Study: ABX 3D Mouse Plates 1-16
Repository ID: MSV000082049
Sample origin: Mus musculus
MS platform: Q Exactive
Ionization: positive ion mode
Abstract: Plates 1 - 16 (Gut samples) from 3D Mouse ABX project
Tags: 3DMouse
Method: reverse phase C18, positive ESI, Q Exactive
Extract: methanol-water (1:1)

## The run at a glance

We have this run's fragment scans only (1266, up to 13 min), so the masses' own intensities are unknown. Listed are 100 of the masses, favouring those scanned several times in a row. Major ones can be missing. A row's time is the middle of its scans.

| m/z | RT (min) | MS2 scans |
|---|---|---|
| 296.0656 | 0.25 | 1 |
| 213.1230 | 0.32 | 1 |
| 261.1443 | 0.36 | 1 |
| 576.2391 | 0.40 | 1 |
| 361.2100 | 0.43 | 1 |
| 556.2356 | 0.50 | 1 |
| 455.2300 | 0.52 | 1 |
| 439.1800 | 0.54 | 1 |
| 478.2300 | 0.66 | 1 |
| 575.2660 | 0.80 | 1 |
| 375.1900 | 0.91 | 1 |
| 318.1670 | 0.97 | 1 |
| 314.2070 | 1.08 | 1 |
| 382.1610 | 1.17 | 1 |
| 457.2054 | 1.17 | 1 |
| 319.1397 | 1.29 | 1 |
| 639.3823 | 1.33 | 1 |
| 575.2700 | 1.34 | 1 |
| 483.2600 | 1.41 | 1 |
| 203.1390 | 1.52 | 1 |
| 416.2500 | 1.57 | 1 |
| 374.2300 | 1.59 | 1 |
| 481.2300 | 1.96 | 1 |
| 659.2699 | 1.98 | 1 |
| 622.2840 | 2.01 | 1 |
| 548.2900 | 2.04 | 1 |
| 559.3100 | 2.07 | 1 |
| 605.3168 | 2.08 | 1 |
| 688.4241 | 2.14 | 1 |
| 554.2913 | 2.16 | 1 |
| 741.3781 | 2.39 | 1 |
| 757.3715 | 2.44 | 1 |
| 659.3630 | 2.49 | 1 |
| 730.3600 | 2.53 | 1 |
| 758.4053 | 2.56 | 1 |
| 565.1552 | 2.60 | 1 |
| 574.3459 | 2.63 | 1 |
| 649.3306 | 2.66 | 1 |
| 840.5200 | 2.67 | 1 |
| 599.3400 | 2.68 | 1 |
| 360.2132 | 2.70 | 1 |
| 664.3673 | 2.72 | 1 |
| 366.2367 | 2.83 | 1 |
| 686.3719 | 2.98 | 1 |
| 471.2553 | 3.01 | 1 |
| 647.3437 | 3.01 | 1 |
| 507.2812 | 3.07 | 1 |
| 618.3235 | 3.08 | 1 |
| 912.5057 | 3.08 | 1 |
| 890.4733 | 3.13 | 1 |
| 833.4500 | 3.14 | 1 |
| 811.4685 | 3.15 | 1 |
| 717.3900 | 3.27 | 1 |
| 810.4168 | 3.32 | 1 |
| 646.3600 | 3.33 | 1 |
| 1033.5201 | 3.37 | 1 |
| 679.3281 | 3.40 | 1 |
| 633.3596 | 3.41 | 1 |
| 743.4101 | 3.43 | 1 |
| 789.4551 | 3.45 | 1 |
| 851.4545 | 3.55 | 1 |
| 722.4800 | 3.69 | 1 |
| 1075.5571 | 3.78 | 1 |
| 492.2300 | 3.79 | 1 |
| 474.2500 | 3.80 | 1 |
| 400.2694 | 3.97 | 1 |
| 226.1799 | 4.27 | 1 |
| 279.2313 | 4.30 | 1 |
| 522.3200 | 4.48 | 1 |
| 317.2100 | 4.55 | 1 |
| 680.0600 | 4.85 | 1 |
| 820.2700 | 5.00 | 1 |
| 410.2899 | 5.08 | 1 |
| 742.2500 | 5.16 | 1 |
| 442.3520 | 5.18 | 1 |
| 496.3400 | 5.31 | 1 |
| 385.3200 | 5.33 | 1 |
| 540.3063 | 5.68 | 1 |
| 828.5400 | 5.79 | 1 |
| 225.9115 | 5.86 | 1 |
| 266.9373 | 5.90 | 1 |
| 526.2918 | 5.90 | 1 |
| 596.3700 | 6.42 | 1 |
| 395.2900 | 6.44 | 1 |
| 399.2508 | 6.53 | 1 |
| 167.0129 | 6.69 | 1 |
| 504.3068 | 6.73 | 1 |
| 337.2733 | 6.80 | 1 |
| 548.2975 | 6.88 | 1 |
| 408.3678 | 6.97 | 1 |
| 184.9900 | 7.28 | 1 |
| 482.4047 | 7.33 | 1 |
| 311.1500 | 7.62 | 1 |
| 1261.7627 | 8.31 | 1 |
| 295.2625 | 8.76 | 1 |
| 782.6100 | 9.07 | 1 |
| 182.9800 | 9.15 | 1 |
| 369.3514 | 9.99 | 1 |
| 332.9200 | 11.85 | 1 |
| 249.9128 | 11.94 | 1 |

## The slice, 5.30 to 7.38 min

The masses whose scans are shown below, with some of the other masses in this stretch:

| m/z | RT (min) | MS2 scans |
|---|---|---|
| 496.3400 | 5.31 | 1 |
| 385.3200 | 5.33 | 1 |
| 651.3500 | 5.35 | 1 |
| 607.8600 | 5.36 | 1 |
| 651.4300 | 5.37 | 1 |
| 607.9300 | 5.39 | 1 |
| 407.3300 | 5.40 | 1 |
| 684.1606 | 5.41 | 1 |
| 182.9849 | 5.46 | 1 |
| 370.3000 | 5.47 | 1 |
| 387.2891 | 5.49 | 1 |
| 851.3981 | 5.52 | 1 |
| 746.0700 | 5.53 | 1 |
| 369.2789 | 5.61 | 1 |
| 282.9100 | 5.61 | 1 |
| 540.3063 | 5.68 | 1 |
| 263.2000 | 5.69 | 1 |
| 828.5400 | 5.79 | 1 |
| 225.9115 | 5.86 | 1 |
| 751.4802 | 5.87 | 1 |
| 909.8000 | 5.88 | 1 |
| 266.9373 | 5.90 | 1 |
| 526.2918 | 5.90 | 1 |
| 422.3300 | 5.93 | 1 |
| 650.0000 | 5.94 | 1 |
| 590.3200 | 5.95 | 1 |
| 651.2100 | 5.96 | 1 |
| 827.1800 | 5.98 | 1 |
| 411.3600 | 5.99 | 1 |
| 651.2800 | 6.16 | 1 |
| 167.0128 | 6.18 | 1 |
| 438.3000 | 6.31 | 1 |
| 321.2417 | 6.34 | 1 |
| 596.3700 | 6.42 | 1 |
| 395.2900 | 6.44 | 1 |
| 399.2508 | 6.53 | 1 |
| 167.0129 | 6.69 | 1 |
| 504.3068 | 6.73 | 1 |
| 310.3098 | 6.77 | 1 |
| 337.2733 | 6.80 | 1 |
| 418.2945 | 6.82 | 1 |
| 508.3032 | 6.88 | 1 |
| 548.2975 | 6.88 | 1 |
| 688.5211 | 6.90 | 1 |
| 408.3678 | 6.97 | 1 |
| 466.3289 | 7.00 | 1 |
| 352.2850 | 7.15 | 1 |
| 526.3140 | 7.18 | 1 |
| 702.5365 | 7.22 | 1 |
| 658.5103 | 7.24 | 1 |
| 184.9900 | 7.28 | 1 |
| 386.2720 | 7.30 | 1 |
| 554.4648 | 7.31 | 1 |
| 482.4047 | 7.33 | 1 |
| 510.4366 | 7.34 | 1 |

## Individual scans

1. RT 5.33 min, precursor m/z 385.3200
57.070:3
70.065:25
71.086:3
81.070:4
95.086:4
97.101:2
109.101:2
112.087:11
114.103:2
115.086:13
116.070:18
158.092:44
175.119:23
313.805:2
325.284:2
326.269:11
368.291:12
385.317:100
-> By mass alone: 158.092 C6H12N3O2+, 116.070 C5H10NO2+, 115.086 C5H11N2O+, 112.087 C5H10N3+, 70.065 C4H8N+. Possible markers: 70.065 (proline immonium). Formula: undetermined. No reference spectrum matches.

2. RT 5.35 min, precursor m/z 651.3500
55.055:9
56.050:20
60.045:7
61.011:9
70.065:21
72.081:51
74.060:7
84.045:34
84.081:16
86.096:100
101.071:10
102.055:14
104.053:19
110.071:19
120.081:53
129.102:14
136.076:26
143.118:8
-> By mass alone: 136.076 C8H10NO+, 120.081 C8H10N+, 86.096 C5H12N+, 84.045 C4H6NO+, 72.081 C4H10N+. Possible markers: 136.076 (tyrosine immonium), 120.081 (phenylalanine immonium), 86.096 (leucine or isoleucine immonium). Formula: undetermined. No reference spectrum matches.

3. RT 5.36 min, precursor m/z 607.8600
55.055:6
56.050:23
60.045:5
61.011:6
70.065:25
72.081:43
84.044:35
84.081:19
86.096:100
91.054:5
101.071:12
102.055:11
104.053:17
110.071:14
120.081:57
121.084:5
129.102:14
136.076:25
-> By mass alone: 120.081 C8H10N+, 86.096 C5H12N+, 84.044 C4H6NO+, 72.081 C4H10N+, 70.065 C4H8N+. Possible markers: 120.081 (phenylalanine immonium), 86.096 (leucine or isoleucine immonium), 84.044 (glutamate or glutamine fragment). Formula: undetermined. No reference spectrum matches.

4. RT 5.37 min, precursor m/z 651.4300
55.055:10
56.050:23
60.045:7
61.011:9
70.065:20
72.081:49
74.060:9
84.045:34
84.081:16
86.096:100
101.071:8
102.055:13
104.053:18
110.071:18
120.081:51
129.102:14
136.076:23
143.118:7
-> By mass alone: 120.081 C8H10N+, 86.096 C5H12N+, 84.045 C4H6NO+, 72.081 C4H10N+, 56.050 C3H6N+. Possible markers: 120.081 (phenylalanine immonium), 86.096 (leucine or isoleucine immonium), 84.045 (glutamate or glutamine fragment). Formula: undetermined. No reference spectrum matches.

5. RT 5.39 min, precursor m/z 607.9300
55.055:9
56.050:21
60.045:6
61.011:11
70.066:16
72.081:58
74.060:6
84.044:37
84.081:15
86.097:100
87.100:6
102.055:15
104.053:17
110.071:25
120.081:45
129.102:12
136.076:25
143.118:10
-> By mass alone: 136.076 C8H10NO+, 120.081 C8H10N+, 86.097 C5H12N+, 84.044 C4H6NO+, 72.081 C4H10N+. Possible markers: 136.076 (tyrosine immonium), 120.081 (phenylalanine immonium), 86.097 (leucine or isoleucine immonium). Formula: undetermined. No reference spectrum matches.

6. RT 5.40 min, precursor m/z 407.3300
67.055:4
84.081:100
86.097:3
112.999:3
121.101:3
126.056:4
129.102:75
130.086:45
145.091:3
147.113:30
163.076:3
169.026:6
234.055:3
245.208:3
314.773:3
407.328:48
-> By mass alone: 147.113 C6H15N2O2+, 130.086 C6H12NO2+, 84.081 C5H10N+. Possible markers: 84.081 (lysine or pipecolate immonium). Formula: undetermined. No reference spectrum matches.

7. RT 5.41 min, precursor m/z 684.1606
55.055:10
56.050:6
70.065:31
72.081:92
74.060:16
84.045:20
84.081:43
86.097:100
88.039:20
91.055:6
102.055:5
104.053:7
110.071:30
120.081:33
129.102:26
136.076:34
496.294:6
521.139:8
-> By mass alone: 136.076 C8H10NO+, 120.081 C8H10N+, 86.097 C5H12N+, 84.081 C5H10N+, 72.081 C4H10N+. Possible markers: 136.076 (tyrosine immonium), 120.081 (phenylalanine immonium), 86.097 (leucine or isoleucine immonium). Formula: undetermined. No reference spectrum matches.

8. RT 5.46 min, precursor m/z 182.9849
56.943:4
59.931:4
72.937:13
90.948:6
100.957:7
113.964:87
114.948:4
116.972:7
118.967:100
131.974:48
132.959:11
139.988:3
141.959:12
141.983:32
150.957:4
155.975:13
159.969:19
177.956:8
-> Likely inorganic or metal-containing ion. Confidence 0.80.

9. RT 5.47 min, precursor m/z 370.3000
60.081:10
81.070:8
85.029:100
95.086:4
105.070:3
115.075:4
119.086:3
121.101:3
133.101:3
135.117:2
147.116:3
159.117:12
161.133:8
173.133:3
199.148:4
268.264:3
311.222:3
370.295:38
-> By mass alone: 161.133 C12H17+, 159.117 C12H15+, 85.029 C4H5O2+, 81.070 C6H9+, 60.081 C3H10N+. Possible markers: 85.029 (the acylcarnitine marker). Formula: undetermined. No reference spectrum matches.

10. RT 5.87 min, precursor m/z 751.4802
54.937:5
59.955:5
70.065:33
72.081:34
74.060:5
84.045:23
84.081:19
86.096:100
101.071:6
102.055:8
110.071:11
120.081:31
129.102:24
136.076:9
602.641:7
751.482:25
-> By mass alone: 120.081 C8H10N+, 86.096 C5H12N+, 84.045 C4H6NO+, 72.081 C4H10N+, 70.065 C4H8N+. Possible markers: 120.081 (phenylalanine immonium), 86.096 (leucine or isoleucine immonium), 84.045 (glutamate or glutamine fragment). Formula: undetermined. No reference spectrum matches.

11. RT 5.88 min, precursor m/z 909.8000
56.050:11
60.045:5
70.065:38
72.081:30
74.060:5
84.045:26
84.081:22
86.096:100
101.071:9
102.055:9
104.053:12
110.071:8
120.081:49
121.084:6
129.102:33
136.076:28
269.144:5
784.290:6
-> By mass alone: 136.076 C8H10NO+, 120.081 C8H10N+, 86.096 C5H12N+, 72.081 C4H10N+, 70.065 C4H8N+. Possible markers: 136.076 (tyrosine immonium), 120.081 (phenylalanine immonium), 86.096 (leucine or isoleucine immonium). Formula: undetermined. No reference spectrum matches.

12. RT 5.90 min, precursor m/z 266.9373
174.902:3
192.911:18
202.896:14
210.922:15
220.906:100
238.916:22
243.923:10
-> Likely inorganic or metal-containing ion. Confidence 0.80.

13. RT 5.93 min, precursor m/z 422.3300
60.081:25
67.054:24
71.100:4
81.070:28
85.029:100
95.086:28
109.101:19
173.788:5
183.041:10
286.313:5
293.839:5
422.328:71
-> By mass alone: 95.086 C7H11+, 85.029 C4H5O2+, 81.070 C6H9+, 67.054 C5H7+, 60.081 C3H10N+. Possible markers: 85.029 (the acylcarnitine marker). Formula candidates: C22H48NO4S+ 0.28. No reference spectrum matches.

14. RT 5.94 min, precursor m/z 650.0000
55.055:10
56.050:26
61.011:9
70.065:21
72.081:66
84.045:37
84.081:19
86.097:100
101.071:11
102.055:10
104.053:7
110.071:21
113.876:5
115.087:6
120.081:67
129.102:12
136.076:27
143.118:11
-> By mass alone: 136.076 C8H10NO+, 120.081 C8H10N+, 86.097 C5H12N+, 84.045 C4H6NO+, 72.081 C4H10N+. Possible markers: 136.076 (tyrosine immonium), 120.081 (phenylalanine immonium), 86.097 (leucine or isoleucine immonium). Formula: undetermined. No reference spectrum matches.

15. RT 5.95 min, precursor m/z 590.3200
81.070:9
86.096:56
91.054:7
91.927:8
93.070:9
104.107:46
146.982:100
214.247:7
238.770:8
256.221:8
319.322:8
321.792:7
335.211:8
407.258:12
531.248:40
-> Mass differences fit C3H9N to 531.248. Fragments: 531.248 C27H41NaO7P+, 146.982 C2H5NaO4P+, 104.107 C5H14NO+, 86.096 C5H12N+. Tentatively the lipid LPC 22:6 (C30H50NO7P, [M+Na]+). Confidence 0.59.

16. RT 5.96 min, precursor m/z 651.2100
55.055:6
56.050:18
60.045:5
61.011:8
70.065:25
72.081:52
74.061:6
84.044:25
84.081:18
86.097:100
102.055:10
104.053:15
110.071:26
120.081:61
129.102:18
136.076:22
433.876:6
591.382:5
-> By mass alone: 120.081 C8H10N+, 110.071 C5H8N3+, 86.097 C5H12N+, 84.044 C4H6NO+, 72.081 C4H10N+. Possible markers: 120.081 (phenylalanine immonium), 110.071 (histidine immonium), 86.097 (leucine or isoleucine immonium). Formula: undetermined. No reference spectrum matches.

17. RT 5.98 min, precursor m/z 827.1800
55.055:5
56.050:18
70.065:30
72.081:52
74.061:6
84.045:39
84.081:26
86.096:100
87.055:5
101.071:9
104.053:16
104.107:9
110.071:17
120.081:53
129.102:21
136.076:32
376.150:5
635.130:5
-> By mass alone: 136.076 C8H10NO+, 120.081 C8H10N+, 86.096 C5H12N+, 84.045 C4H6NO+, 72.081 C4H10N+. Possible markers: 136.076 (tyrosine immonium), 120.081 (phenylalanine immonium), 86.096 (leucine or isoleucine immonium). Formula: undetermined. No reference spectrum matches.

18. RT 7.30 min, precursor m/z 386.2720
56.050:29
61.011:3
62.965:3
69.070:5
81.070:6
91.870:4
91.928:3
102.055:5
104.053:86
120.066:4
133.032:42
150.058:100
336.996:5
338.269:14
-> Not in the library, but it fragments like a known compound (CCCCCCCCCCCCCCC(=O)NC(CCSC)C(=O)O) offset by +12.0000 = +C. (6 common, 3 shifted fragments) Likely C21H39NO3S, observed as [M+H]+.

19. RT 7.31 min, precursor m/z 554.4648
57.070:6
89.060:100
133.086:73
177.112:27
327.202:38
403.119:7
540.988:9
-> Ion C29H64NO8+, likely [M+NH4]+ of C29H60O8; structure open. Confidence 0.98.
Candidates for C29H60O8 [M+NH4]+, with the chance of each: CCCCCCCCCCCCCCCOCCOCCOCCOCCOCCOCCOCCO 0.24; CCCCCCCCCCCCCC(C)OCCOCCOCCOCCOCCOCCOCCO (in silico) 0.06; other 0.70

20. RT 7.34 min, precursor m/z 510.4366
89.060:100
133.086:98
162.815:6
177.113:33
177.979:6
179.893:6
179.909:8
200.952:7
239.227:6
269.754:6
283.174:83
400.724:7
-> Ion C27H60NO7+, likely [M+NH4]+ of C27H56O7; structure open. Confidence 0.94.
Candidates for C27H56O7 [M+NH4]+, with the chance of each: CCCCCCCCCCCCCCCOCCOCCOCCOCCOCCOCCO 0.36; CCCCCCCCCCCCCC(C)OCCOCCOCCOCCOCCOCCO (in silico) 0.07; other 0.57

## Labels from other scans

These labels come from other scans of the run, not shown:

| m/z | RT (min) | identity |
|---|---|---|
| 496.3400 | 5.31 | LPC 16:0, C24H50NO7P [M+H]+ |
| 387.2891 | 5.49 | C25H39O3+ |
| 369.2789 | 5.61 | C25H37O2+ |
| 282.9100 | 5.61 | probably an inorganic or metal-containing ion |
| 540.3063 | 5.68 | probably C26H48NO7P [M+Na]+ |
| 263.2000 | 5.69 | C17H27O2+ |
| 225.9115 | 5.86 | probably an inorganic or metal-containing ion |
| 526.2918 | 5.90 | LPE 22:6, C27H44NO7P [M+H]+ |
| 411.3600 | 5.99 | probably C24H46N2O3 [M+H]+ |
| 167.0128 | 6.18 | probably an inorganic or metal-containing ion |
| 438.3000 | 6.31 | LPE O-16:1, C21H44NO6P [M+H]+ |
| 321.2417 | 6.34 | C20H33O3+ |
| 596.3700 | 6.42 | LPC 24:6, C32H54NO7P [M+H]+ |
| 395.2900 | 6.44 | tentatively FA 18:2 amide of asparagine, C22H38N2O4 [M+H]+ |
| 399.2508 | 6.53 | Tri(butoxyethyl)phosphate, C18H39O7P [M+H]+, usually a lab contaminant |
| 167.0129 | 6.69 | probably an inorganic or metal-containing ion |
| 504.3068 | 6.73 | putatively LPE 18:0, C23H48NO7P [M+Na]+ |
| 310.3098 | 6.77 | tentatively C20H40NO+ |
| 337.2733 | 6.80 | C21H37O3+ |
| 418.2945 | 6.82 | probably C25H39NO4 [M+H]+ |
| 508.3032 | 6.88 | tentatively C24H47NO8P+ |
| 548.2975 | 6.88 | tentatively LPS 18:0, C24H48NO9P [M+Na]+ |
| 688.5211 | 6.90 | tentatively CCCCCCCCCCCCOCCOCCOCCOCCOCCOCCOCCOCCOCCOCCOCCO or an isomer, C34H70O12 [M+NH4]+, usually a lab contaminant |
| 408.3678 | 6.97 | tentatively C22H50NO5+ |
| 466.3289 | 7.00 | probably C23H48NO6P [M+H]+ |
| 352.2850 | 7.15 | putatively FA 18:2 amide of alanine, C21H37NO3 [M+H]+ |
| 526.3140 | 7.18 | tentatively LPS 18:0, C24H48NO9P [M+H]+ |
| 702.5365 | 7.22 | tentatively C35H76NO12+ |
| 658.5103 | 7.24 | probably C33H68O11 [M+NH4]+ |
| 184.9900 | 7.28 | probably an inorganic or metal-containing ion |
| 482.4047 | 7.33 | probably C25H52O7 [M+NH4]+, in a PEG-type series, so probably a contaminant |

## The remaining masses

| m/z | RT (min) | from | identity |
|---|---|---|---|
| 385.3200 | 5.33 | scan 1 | unassigned |
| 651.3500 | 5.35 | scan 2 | unassigned |
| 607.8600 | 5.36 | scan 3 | unassigned |
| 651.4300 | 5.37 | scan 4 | unassigned |
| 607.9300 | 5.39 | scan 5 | unassigned |
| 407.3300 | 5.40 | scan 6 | unassigned |
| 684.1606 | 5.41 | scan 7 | unassigned |
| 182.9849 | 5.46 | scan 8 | probably an inorganic or metal-containing ion |
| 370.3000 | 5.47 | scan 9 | unassigned |
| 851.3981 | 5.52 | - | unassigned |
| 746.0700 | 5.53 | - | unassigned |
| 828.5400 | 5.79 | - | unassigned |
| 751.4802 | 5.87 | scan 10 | unassigned |
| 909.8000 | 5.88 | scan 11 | unassigned |
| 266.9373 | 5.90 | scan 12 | probably an inorganic or metal-containing ion |
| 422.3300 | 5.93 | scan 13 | unassigned |
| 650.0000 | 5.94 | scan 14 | unassigned |
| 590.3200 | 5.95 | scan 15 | tentatively LPC 22:6, C30H50NO7P [M+Na]+ |
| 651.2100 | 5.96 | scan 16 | unassigned |
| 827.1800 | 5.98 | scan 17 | unassigned |
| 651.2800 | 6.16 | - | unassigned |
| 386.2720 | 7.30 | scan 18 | probably C21H39NO3S [M+H]+ |
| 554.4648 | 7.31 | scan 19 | probably C29H60O8 [M+NH4]+ |
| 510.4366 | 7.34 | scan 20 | probably C27H56O7 [M+NH4]+ |